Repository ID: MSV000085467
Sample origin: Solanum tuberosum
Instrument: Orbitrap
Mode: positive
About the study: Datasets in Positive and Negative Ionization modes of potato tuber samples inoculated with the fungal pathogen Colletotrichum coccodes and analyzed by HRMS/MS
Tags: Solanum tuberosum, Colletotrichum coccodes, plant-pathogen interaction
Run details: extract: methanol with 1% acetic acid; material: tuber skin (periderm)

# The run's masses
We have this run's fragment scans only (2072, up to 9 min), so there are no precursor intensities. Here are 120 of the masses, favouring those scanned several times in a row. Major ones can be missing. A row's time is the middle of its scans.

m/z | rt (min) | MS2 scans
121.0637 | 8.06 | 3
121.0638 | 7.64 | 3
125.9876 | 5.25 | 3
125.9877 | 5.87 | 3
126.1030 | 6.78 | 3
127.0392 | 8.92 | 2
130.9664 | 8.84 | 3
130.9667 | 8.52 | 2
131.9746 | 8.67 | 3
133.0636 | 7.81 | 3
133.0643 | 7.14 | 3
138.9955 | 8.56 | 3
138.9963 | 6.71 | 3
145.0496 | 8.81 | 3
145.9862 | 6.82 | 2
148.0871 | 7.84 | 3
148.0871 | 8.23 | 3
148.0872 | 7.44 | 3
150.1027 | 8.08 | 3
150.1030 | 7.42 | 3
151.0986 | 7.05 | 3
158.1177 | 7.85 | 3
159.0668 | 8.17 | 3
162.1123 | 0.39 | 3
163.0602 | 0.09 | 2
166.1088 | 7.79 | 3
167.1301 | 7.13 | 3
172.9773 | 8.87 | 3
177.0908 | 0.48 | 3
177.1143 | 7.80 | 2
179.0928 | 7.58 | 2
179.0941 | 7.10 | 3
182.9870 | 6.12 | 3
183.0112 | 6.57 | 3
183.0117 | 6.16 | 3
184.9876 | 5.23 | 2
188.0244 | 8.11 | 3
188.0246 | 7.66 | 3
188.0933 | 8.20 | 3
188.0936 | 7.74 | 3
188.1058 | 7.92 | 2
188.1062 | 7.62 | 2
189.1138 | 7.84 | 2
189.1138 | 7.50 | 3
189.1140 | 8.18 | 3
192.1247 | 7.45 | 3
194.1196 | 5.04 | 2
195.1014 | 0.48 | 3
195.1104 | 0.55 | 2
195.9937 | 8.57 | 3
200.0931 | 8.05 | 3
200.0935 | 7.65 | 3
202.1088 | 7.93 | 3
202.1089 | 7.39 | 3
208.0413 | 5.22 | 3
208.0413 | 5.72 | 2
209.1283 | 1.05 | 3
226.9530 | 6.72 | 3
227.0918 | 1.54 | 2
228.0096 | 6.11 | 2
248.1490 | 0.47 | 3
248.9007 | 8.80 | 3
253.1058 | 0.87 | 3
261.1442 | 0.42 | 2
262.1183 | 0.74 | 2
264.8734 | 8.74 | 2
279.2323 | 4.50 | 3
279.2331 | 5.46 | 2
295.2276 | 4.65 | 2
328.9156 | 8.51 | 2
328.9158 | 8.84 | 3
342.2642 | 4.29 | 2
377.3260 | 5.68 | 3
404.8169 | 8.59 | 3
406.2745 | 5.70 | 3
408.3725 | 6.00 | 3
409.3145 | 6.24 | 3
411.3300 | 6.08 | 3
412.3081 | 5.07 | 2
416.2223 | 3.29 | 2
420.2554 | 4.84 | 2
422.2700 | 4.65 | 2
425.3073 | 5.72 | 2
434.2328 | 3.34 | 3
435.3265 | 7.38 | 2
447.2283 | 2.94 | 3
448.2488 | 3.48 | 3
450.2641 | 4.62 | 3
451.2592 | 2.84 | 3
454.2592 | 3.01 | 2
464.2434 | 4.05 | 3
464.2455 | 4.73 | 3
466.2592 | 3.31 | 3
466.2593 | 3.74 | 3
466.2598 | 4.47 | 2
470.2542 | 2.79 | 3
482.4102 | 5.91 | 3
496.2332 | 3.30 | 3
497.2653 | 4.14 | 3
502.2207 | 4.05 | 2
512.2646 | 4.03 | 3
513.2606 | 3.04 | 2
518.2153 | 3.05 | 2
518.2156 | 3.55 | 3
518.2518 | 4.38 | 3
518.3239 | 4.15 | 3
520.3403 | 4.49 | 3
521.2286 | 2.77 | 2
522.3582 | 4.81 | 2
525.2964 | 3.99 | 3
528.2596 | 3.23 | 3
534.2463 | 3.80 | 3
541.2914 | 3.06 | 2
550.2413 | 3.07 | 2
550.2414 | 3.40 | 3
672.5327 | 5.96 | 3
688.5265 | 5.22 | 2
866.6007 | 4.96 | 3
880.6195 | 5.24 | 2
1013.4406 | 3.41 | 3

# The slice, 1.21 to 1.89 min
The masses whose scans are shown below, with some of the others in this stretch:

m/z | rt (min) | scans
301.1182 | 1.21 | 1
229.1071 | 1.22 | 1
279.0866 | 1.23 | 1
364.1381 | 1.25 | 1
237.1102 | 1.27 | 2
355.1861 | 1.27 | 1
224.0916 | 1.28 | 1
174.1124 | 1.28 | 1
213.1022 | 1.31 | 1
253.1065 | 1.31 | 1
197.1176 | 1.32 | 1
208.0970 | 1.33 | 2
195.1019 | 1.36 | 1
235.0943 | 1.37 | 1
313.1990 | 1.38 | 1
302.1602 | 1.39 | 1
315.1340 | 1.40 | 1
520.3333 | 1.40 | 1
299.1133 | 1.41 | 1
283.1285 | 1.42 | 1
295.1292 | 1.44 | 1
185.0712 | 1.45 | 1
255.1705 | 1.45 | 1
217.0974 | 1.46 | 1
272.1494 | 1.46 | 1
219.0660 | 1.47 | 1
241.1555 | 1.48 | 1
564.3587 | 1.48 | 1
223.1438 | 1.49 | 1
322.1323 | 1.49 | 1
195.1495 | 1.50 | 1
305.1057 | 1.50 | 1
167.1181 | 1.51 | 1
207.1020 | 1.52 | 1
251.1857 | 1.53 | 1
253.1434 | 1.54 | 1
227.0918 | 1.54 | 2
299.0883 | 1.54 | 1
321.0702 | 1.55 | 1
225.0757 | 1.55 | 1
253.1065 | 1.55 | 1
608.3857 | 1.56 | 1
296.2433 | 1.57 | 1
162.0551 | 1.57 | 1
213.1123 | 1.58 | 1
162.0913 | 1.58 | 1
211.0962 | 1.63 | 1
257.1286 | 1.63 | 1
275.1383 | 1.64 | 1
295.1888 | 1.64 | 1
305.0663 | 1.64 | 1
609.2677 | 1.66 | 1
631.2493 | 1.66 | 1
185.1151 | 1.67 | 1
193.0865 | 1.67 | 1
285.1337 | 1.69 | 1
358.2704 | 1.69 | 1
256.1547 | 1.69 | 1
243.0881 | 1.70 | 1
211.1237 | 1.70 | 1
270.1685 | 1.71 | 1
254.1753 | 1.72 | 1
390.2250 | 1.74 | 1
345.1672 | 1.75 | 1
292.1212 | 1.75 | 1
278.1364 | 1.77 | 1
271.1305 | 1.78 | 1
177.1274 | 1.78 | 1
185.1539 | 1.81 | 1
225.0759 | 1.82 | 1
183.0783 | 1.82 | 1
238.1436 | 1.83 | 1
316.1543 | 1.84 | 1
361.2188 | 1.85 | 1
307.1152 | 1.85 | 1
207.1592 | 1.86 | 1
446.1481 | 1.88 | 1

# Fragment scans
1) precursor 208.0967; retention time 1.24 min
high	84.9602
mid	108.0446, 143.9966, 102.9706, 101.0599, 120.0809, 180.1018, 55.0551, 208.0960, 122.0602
Likely calcium adduct ion: CaC5H18N3O3+. (p = 0.67)

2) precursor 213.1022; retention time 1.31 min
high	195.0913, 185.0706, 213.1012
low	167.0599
Ion C13H13N2O+, likely [M+H]+ of C13H12N2O; structure open. (p = 0.97).
Fragment ions:
167.0599 C11H7N2+ (loss of C2H6O)
185.0706 C11H9N2O+ (loss of C2H4)
195.0913 C13H11N2+ (loss of H2O)
213.1012 C13H13N2O+ (precursor)
Ranked candidates for C13H12N2O [M+H]+:
Cordysinin C, CC(O)c1nccc2c1[nH]c1ccccc12, p=14%
2-(9H-beta-Carbolin-1-yl)ethanol, OCCc1nccc2c1[nH]c1ccccc12, p=6%
1-(1H-perimidin-2-yl)ethanol, CC(O)C1=Nc2cccc3cccc(c23)N1, p=4%
1-(9H-pyrido[3,4-b]indol-3-yl)ethanol, CC(O)c1cc2c(cn1)[nH]c1ccccc12, p=3%
something else, p=73%

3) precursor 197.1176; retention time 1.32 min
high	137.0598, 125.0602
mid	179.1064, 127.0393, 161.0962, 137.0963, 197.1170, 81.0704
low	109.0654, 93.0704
Composition C11H17O3+; not identified further. (p = 1.00).
Fragment ions:
81.0704 C6H9+
93.0704 C7H9+
109.0654 C7H9O+ (loss of C4H8O2)
125.0602 C7H9O2+ (loss of C4H8O)
127.0393 C6H7O3+ (loss of C5H10)
137.0598 C8H9O2+ (loss of C3H8O)
137.0963 C9H13O+ (loss of C2H4O2)
161.0962 C11H13O+ (loss of 2 H2O)
179.1064 C11H15O2+ (loss of H2O)
197.1170 C11H17O3+ (precursor)

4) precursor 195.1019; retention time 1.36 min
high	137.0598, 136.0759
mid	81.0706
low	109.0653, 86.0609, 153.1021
Ion C11H15O3+, likely [M+H]+ of C11H14O3; structure open. (p = 0.75).
Fragment ions:
81.0706 C6H9+
109.0653 C7H9O+ (loss of C4H6O2)
137.0598 C8H9O2+ (loss of C3H6O)

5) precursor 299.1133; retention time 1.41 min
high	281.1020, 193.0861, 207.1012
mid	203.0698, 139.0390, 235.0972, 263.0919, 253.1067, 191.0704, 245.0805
Ion C14H19O7+, likely [M+H]+ of C14H18O7; structure open. (p = 0.98).
Fragment ions:
139.0390 C7H7O3+
191.0704 C11H11O3+
193.0861 C11H13O3+
203.0698 C12H11O3+
207.1012 C12H15O3+ (loss of C2H4O4)
235.0972 C13H15O4+ (loss of CH2O2 + H2O)
245.0805 C14H13O4+ (loss of 3 H2O)
253.1067 C13H17O5+ (loss of CH2O2)
263.0919 C14H15O5+ (loss of 2 H2O)
281.1020 C14H17O6+ (loss of H2O)

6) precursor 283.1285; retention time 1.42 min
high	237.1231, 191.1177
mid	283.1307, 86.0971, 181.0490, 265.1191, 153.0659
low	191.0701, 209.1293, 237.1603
Ion C13H19N2O5+, likely [M+H]+ of C13H18N2O5; structure open. (p = 0.74). Class: Carboxylic acids and derivatives.
Fragment ions:
86.0971 C5H12N+
153.0659 C7H9N2O2+
181.0490 C9H9O4+
191.0701 C11H11O3+ (loss of C2H8N2O2)
191.1177 C11H15N2O+ (loss of C2H4O4)
209.1293 C11H17N2O2+ (loss of C2H2O3)
237.1231 C12H17N2O3+ (loss of CH2O2)
265.1191 C13H17N2O4+ (loss of H2O)
283.1307 C13H19N2O5+ (precursor)

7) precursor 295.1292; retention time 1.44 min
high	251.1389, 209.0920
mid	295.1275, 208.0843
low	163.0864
Neutral losses: CO2 to 251.1389. Candidate ion formulas, none certain: C14H19N2O5+ 0.81. The first would be C14H18N2O5 as [M+H]+. Under C14H19N2O5+: assigned product ions: 251.1389 C13H19N2O3+, 209.0920 C10H13N2O3+, 163.0864 C9H11N2O+.

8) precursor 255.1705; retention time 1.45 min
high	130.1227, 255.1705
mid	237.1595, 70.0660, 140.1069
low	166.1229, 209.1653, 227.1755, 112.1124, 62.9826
Ion C13H23N2O3+, likely [M+H]+ of C13H22N2O3; structure open. (p = 0.77). Class: Carboxylic acids and derivatives.
Fragment ions:
70.0660 C4H8N+
112.1124 C7H14N+
130.1227 C7H16NO+
140.1069 C8H14NO+
166.1229 C10H16NO+ (loss of C3H7NO2)
209.1653 C12H21N2O+ (loss of CH2O2)
227.1755 C12H23N2O2+ (loss of CO)
237.1595 C13H21N2O2+ (loss of H2O)
255.1705 C13H23N2O3+ (precursor)

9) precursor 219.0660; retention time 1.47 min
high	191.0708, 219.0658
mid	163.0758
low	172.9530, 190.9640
Composition C12H11O4+; not identified further. (p = 1.00).
Fragment ions:
163.0758 C10H11O2+ (loss of C2O2)
191.0708 C11H11O3+ (loss of CO)
219.0658 C12H11O4+ (precursor)

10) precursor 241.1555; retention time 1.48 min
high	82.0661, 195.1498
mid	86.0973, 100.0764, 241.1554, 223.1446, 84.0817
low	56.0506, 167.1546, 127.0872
Composition C12H21N2O3+; not identified further. (p = 1.00). Class: Carboxylic acids and derivatives.
Fragment ions:
56.0506 C3H6N+
82.0661 C5H8N+
84.0817 C5H10N+
86.0973 C5H12N+
100.0764 C5H10NO+
127.0872 C6H11N2O+
167.1546 C10H19N2+ (loss of C2H2O3)
195.1498 C11H19N2O+ (loss of CH2O2)
223.1446 C12H19N2O2+ (loss of H2O)
241.1554 C12H21N2O3+ (precursor)

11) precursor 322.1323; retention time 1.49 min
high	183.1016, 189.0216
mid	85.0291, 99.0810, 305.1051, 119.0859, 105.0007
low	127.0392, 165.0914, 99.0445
Ion C13H24NO6S+, likely [M+NH4]+ of C13H20O6S; structure open. (p = 0.98). Class: Fatty Acyls.
Fragment ions:
85.0291 C4H5O2+
99.0445 C5H7O2+
99.0810 C6H11O+
105.0007 C3H5O2S+
119.0859 C9H11+
127.0392 C6H7O3+
165.0914 C10H13O2+
183.1016 C10H15O3+
189.0216 C7H9O4S+
305.1051 C13H21O6S+ (loss of NH3)
Ranked candidates for C13H20O6S [M+NH4]+:
CC1CCC(=O)CC(SCC(O)C(=O)O)CCC(=O)O1, p=25%
something else, p=75%

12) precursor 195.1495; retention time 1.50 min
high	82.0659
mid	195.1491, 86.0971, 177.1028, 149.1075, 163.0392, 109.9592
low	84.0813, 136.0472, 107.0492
Composition C11H19N2O+; not identified further. (p = 0.96).
Fragment ions:
82.0659 C5H8N+
84.0813 C5H10N+
86.0971 C5H12N+
107.0492 C7H7O+ (loss of C4H12N2)
149.1075 C9H13N2+ (loss of C2H6O)
195.1491 C11H19N2O+ (precursor)

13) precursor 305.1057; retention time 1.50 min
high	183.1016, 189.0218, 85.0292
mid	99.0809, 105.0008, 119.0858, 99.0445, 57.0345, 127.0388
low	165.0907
Appears at about the same time as scan 11, and together they fit one molecule, C13H20O6S, as [M+NH4]+ there and [M+H]+ here. That would make the ion C13H21O6S+.
Fragment ions:
57.0345 C3H5O+
85.0292 C4H5O2+
99.0445 C5H7O2+
99.0809 C6H11O+
105.0008 C3H5O2S+
119.0858 C9H11+
127.0388 C6H7O3+
165.0907 C10H13O2+
183.1016 C10H15O3+
189.0218 C7H9O4S+

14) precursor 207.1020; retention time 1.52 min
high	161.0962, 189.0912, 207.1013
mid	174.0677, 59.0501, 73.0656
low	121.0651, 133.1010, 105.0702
Ion C12H15O3+, likely [M+H]+ of C12H14O3; structure open. (p = 0.93).
Fragment ions:
59.0501 C3H7O+
73.0656 C4H9O+
105.0702 C8H9+
121.0651 C8H9O+ (loss of C4H6O2)
133.1010 C10H13+ (loss of C2H2O3)
161.0962 C11H13O+ (loss of CH2O2)
174.0677 C11H10O2+•
189.0912 C12H13O2+ (loss of H2O)
207.1013 C12H15O3+ (precursor)
Ranked candidates for C12H14O3 [M+H]+:
Cc1cc(C)c2c(c1O)C(=O)OC(C)C2, p=14%
8-methoxy-3,5-dimethyl-3,4-dihydroisochromen-1-one, COc1ccc(C)c2c1C(=O)OC(C)C2, p=4%
something else, p=82%

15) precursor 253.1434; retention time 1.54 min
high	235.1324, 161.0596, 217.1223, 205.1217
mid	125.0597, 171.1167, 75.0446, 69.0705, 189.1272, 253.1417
Ion C14H21O4+, likely [M+H]+ of C14H20O4; structure open. (p = 0.97).
Fragment ions:
69.0705 C5H9+
75.0446 C3H7O2+
125.0597 C7H9O2+
171.1167 C13H15+
189.1272 C13H17O+ (loss of CH2O2 + H2O)
205.1217 C13H17O2+ (loss of CH4O2)
217.1223 C14H17O2+ (loss of 2 H2O)
235.1324 C14H19O3+ (loss of H2O)
253.1417 C14H21O4+ (precursor)

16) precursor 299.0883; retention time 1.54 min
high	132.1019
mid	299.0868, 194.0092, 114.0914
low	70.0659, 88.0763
Ion C13H19N2O2S2+, likely [M+H]+ of C13H18N2O2S2; structure open. (p = 0.98).
Fragment ions:
70.0659 C4H8N+
88.0763 C4H10NO+
114.0914 C6H12NO+
132.1019 C6H14NO2+
194.0092 C9H8NS2+
299.0868 C13H19N2O2S2+ (precursor)
Ranked candidates for C13H18N2O2S2 [M+H]+:
OCCN(CCO)CCSc1nc2ccccc2s1 (in silico), p=21%
something else, p=79%

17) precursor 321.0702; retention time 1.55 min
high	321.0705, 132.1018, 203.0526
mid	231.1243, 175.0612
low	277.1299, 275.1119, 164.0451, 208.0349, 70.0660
Comes out with scan 16, and the two masses fit one molecule, C13H18N2O2S2, as [M+H]+ there and [M+Na]+ here. The ion is then C13H18N2NaO2S2+.
Fragment ions:
70.0660 C4H8N+
132.1018 C6H14NO2+
175.0612 C8H15S2+
231.1243 C12H18NNaO2+•
321.0705 C13H18N2NaO2S2+ (precursor)

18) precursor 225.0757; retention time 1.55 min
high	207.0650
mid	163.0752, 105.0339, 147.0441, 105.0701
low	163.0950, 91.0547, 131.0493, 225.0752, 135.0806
Ion C11H13O5+, likely [M+H]+ of C11H12O5; structure open. (p = 0.96).
Fragment ions:
91.0547 C7H7+
105.0339 C7H5O+
105.0701 C8H9+
131.0493 C9H7O+ (loss of C2H6O4)
135.0806 C9H11O+ (loss of C2H2O4)
147.0441 C9H7O2+ (loss of C2H6O3)
163.0752 C10H11O2+ (loss of CH2O3)
207.0650 C11H11O4+ (loss of H2O)
225.0752 C11H13O5+ (precursor)
Ranked candidates for C11H12O5 [M+H]+:
Multiforisin A, CC=Cc1oc(=O)c(CO)c(OC)c1C=O, p=27%
Erinaceolactone F, COc1cc2c(c(O)c1CCO)COC2=O, p=13%
something else, p=60%

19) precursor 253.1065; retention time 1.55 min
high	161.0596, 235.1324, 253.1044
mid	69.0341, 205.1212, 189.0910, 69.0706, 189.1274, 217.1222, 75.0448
Tentative composition C13H17O5+. (p = 0.81).
Fragment ions:
69.0341 C4H5O+
69.0706 C5H9+
75.0448 C3H7O2+
161.0596 C10H9O2+ (loss of C3H8O3)
189.0910 C12H13O2+ (loss of CH2O2 + H2O)

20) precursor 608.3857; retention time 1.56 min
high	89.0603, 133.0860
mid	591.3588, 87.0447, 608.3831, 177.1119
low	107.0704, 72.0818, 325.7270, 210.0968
Best structure, with high confidence: HO-PEG13-OH, OCCOCCOCCOCCOCCOCCOCCOCCOCCOCCOCCOCCOCCO (C26H54O14, [M+NH4]+). (p = 0.94). Class: Organooxygen compounds.
Fragment ions:
87.0447 C4H7O2+
89.0603 C4H9O2+ (piece *CCOCCO)
107.0704 C4H11O3+ (piece *OCCOCCO)
133.0860 C6H13O3+ (piece *CCOCCOCCO)
177.1119 C8H17O4+ (piece *CCOCCOCCOCCO)
210.0968 C7H16NO6+
591.3588 C26H55O14+ (loss of NH3)
608.3831 C26H58NO14+ (precursor)
Ranked candidates for C26H54O14 [M+NH4]+:
HO-PEG13-OH, OCCOCCOCCOCCOCCOCCOCCOCCOCCOCCOCCOCCOCCO, p=94%
something else, p=6%

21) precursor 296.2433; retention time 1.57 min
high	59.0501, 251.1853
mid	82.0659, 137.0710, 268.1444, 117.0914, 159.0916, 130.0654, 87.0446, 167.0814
Neutral losses: C2H7N to 251.1853. Small ions: 87.0446 C4H7O2+, 82.0659 C5H8N+, 59.0501 C3H7O+.

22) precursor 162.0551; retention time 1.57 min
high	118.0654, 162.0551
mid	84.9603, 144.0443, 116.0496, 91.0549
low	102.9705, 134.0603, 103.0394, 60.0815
Tentative: Indole-3-carboxylic acid (C9H7NO2, [M+H]+), O=C(O)c1c[nH]c2ccccc12, or a close isomer.
Fragment ions:
91.0549 C7H7+ (loss of C2HNO2)
116.0496 C8H6N+ (loss of CH2O2)
118.0654 C8H8N+ (loss of CO2)
134.0603 C8H8NO+ (loss of CO)
144.0443 C9H6NO+ (loss of H2O)
162.0551 C9H8NO2+ (precursor)

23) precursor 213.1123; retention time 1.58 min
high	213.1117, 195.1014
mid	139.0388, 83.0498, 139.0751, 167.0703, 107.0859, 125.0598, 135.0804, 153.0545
C11H17O4+ fits the precursor's mass; [M+H]+ of C11H16O4. Structure not assigned.
Fragment ions:
83.0498 C5H7O+
107.0859 C8H11+
125.0598 C7H9O2+ (loss of C4H8O2)
135.0804 C9H11O+ (loss of C2H6O3)
139.0388 C7H7O3+ (loss of C4H10O)
139.0751 C8H11O2+ (loss of C3H6O2)
153.0545 C8H9O3+ (loss of C3H8O)
167.0703 C9H11O3+ (loss of C2H6O)
195.1014 C11H15O3+ (loss of H2O)
213.1117 C11H17O4+ (precursor)

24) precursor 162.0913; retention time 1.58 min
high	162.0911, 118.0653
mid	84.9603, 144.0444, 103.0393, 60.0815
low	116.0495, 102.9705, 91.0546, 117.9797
Composition C10H12NO+; not identified further. (p = 0.99).
Fragment ions:
91.0546 C7H7+ (loss of C3H5NO)
116.0495 C8H6N+ (loss of C2H6O)
118.0653 C8H8N+ (loss of C2H4O)
162.0911 C10H12NO+ (precursor)

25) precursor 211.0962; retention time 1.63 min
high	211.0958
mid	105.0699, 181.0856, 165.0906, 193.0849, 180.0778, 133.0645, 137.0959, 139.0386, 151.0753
Formula only (level 4): ion C11H15O4+; adduct uncertain.
Fragment ions:
105.0699 C8H9+
133.0645 C9H9O+ (loss of C2H6O3)
137.0959 C9H13O+ (loss of C2H2O3)
139.0386 C7H7O3+ (loss of C4H8O)
151.0753 C9H11O2+ (loss of C2H4O2)
165.0906 C10H13O2+ (loss of CH2O2)
180.0778 C10H12O3+•
181.0856 C10H13O3+ (loss of CH2O)
211.0958 C11H15O4+ (precursor)

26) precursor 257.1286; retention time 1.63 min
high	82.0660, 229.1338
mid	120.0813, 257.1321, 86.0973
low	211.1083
Composition C15H17N2O2+; not identified further. (p = 1.00).
Fragment ions:
82.0660 C5H8N+
86.0973 C5H12N+
120.0813 C8H10N+
229.1338 C14H17N2O+ (loss of CO)
257.1321 C15H17N2O2+ (precursor)

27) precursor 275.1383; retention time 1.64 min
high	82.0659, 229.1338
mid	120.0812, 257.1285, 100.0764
Ion C15H19N2O3+, likely [M+H]+ of C15H18N2O3; structure open. (p = 0.97). Class: Carboxylic acids and derivatives.
Fragment ions:
82.0659 C5H8N+
100.0764 C5H10NO+
120.0812 C8H10N+
229.1338 C14H17N2O+ (loss of CH2O2)
257.1285 C15H17N2O2+ (loss of H2O)

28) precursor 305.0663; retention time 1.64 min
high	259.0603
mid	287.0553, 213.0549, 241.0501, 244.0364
Ion C15H13O7+, likely [M+H]+ of C15H12O7; structure open. (p = 0.96).
Fragment ions:
213.0549 C13H9O3+ (loss of C2H4O4)
241.0501 C14H9O4+ (loss of CH2O2 + H2O)
259.0603 C14H11O5+ (loss of CH2O2)
287.0553 C15H11O6+ (loss of H2O)

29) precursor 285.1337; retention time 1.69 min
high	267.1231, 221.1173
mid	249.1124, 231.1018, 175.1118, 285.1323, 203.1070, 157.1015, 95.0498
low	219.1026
Ion C14H21O6+, likely [M+H]+ of C14H20O6; structure open. (p = 0.91).
Fragment ions:
95.0498 C6H7O+
157.1015 C12H13+
175.1118 C12H15O+
203.1070 C13H15O2+
219.1026 C13H15O3+
221.1173 C13H17O3+ (loss of CH2O2 + H2O)
231.1018 C14H15O3+ (loss of 3 H2O)
249.1124 C14H17O4+ (loss of 2 H2O)
267.1231 C14H19O5+ (loss of H2O)
285.1323 C14H21O6+ (precursor)

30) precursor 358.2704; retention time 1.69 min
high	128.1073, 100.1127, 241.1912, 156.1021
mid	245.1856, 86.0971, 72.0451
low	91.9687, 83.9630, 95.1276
Ion C18H36N3O4+, likely [M+H]+ of C18H35N3O4; structure open. (p = 0.97). Class: Carboxylic acids and derivatives.
Fragment ions:
72.0451 C3H6NO+
86.0971 C5H12N+
100.1127 C6H14N+
128.1073 C7H14NO+
156.1021 C8H14NO2+
241.1912 C13H25N2O2+
245.1856 C12H25N2O3+

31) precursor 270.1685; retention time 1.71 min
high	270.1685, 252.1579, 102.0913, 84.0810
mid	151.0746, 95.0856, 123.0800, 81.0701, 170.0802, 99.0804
Ion C14H24NO4+, likely [M+H]+ of C14H23NO4; structure open. (p = 0.96).
Fragment ions:
81.0701 C6H9+
84.0810 C5H10N+
95.0856 C7H11+
99.0804 C6H11O+
102.0913 C5H12NO+
123.0800 C8H11O+
151.0746 C9H11O2+
270.1685 C14H24NO4+ (precursor)

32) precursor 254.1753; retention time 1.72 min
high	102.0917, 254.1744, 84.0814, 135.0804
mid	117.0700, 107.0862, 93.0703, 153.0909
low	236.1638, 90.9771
Ion C14H24NO3+, likely [M+H]+ of C14H23NO3; structure open. (p = 0.89).
Fragment ions:
84.0814 C5H10N+
93.0703 C7H9+
102.0917 C5H12NO+
107.0862 C8H11+
117.0700 C9H9+
135.0804 C9H11O+
153.0909 C9H13O2+
236.1638 C14H22NO2+ (loss of H2O)
254.1744 C14H24NO3+ (precursor)

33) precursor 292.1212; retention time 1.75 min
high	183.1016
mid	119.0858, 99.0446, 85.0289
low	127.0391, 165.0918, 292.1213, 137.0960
Ion C12H22NO5S+, likely [M+NH4]+ of C12H18O5S; structure open. (p = 0.99).
Fragment ions:
85.0289 C4H5O2+
99.0446 C5H7O2+
119.0858 C9H11+
127.0391 C6H7O3+
137.0960 C9H13O+
165.0918 C10H13O2+
183.1016 C10H15O3+
292.1213 C12H22NO5S+ (precursor)
Ranked candidates for C12H18O5S [M+NH4]+:
CC1CCC(=O)CC(SCC(=O)O)CCC(=O)O1 (in silico), p=17%
something else, p=83%

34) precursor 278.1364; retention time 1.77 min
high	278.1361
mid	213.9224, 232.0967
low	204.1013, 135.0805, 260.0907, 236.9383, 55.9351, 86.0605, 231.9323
Tentative composition C13H21NNaO4+.

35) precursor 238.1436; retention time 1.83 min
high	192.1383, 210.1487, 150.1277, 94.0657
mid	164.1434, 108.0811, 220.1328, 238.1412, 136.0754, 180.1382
Ion C13H20NO3+, likely [M+H]+ of C13H19NO3; structure open. (p = 0.92).
Fragment ions:
94.0657 C6H8N+
108.0811 C7H10N+
136.0754 C8H10NO+
150.1277 C10H16N+ (loss of C3H4O3)
164.1434 C11H18N+ (loss of C2H2O3)
180.1382 C11H18NO+ (loss of C2H2O2)
192.1383 C12H18NO+ (loss of CH2O2)
210.1487 C12H20NO2+ (loss of CO)
220.1328 C13H18NO2+ (loss of H2O)

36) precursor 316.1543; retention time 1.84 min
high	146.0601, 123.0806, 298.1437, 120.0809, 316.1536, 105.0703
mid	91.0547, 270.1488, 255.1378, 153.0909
Composition C18H22NO4+; not identified further. (p = 1.00).
Fragment ions:
91.0547 C7H7+
105.0703 C8H9+
120.0809 C8H10N+
123.0806 C8H11O+
146.0601 C9H8NO+
153.0909 C9H13O2+
255.1378 C17H19O2+ (loss of CH3NO2)
270.1488 C17H20NO2+ (loss of CH2O2)
298.1437 C18H20NO3+ (loss of H2O)
316.1536 C18H22NO4+ (precursor)

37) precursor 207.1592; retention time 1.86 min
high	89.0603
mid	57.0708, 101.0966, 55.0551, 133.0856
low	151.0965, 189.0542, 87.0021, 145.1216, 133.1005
Best structure, with high confidence: Triethylene glycol monobutyl ether, CCCCOCCOCCOCCO (C10H22O4, [M+H]+). (p = 0.91). Class: Organooxygen compounds.
Fragment ions:
55.0551 C4H7+
57.0708 C4H9+ (piece *CCCC)
89.0603 C4H9O2+ (piece *CCOCCO)
101.0966 C6H13O+ (piece *CCOCCCC)
133.0856 C6H13O3+ (piece *CCOCCOCCO)
145.1216 C8H17O2+ (piece *CCOCCOCCCC)
151.0965 C6H15O4+ (piece *OCCOCCOCCO)
Ranked candidates for C10H22O4 [M+H]+:
Triethylene glycol monobutyl ether, CCCCOCCOCCOCCO, p=91%
something else, p=9%

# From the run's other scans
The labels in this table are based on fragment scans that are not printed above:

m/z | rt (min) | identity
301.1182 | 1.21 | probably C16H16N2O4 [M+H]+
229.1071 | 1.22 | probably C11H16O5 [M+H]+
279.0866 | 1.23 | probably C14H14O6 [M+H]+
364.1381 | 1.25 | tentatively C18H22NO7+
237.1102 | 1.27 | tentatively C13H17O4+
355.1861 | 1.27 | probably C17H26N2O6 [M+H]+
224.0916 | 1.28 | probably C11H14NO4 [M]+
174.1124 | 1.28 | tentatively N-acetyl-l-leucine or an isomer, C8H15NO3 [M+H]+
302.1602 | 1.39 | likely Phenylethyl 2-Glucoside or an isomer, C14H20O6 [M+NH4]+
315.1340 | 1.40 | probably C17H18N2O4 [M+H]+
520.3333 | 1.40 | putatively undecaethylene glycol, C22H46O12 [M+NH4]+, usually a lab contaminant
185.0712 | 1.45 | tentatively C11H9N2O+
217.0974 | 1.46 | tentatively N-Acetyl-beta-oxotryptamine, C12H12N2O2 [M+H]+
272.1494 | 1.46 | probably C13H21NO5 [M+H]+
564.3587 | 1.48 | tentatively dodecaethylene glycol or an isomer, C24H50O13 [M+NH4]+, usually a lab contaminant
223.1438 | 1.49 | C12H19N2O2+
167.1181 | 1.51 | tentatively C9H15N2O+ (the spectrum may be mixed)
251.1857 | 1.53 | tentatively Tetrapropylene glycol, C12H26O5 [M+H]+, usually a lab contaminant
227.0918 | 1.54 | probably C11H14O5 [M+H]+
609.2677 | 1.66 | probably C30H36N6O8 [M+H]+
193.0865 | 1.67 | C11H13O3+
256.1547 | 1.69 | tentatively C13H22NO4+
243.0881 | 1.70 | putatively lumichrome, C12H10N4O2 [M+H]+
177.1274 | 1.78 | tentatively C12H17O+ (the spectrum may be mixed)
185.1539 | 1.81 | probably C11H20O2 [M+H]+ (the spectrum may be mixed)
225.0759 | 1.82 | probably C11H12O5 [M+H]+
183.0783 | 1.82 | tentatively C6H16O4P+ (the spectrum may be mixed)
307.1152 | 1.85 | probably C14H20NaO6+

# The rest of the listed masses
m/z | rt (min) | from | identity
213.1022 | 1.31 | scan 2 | probably C13H12N2O [M+H]+
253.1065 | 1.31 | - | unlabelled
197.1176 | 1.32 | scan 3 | C11H17O3+
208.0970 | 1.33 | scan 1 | probably a calcium adduct ion
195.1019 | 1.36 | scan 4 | probably C11H14O3 [M+H]+
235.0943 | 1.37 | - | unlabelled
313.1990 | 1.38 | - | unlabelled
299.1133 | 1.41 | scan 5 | probably C14H18O7 [M+H]+
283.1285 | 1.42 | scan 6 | probably C13H18N2O5 [M+H]+
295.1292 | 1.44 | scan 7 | unlabelled
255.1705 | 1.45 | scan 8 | probably C13H22N2O3 [M+H]+
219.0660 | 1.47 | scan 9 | C12H11O4+
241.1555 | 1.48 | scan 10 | C12H21N2O3+
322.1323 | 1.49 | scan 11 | probably C13H20O6S [M+NH4]+
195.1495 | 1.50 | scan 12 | C11H19N2O+
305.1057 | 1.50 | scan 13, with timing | probably [M+H]+ of the molecule that gives 322.1323 (C13H20O6S)
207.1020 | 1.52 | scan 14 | probably C12H14O3 [M+H]+
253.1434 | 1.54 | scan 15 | probably C14H20O4 [M+H]+
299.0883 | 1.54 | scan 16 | probably C13H18N2O2S2 [M+H]+
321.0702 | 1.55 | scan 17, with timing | probably [M+Na]+ of the molecule that gives 299.0883 (C13H18N2O2S2)
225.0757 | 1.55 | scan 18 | probably C11H12O5 [M+H]+
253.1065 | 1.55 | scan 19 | tentatively C13H17O5+
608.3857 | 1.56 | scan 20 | HO-PEG13-OH, C26H54O14 [M+NH4]+, usually a lab contaminant
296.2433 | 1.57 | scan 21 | unlabelled
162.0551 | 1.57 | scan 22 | tentatively Indole-3-carboxylic acid or an isomer, C9H7NO2 [M+H]+
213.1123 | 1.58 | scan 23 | probably C11H16O4 [M+H]+
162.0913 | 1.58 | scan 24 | C10H12NO+
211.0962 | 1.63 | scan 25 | C11H15O4+
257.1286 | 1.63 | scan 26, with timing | probably [M+H-H2O]+ of the molecule that gives 275.1383 (C15H18N2O3)
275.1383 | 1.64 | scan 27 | probably C15H18N2O3 [M+H]+
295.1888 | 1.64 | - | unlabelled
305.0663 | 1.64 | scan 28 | probably C15H12O7 [M+H]+
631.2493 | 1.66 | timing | probably [M+Na]+ of the molecule that gives 609.2677 (C30H36N6O8)
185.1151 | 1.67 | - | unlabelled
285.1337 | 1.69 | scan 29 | probably C14H20O6 [M+H]+
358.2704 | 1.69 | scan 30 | probably C18H35N3O4 [M+H]+
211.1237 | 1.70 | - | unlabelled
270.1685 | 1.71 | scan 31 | probably C14H23NO4 [M+H]+
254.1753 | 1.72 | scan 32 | probably C14H23NO3 [M+H]+
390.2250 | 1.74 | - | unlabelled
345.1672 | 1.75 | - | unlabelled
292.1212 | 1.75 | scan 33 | probably C12H18O5S [M+NH4]+
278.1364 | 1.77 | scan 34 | tentatively C13H21NNaO4+
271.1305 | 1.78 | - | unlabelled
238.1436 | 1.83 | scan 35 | probably C13H19NO3 [M+H]+
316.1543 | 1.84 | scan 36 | C18H22NO4+
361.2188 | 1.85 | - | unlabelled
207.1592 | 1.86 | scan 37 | Triethylene glycol monobutyl ether, C10H22O4 [M+H]+, usually a lab contaminant
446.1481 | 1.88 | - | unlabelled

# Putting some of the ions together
- At 1.49 min, 2 masses probably come from one molecule, C13H20O6S: 322.1323 [M+NH4]+ and 305.1057 [M+H]+.
- At 1.54 min, 2 masses probably come from one molecule, C13H18N2O2S2: 299.0883 [M+H]+ and 321.0702 [M+Na]+.
- At 1.64 min, 2 masses probably come from one molecule, C15H18N2O3: 275.1383 [M+H]+ and 257.1286 [M+H-H2O]+.
- At 1.66 min, 2 masses probably come from one molecule, C30H36N6O8: 609.2677 [M+H]+ and 631.2493 [M+Na]+.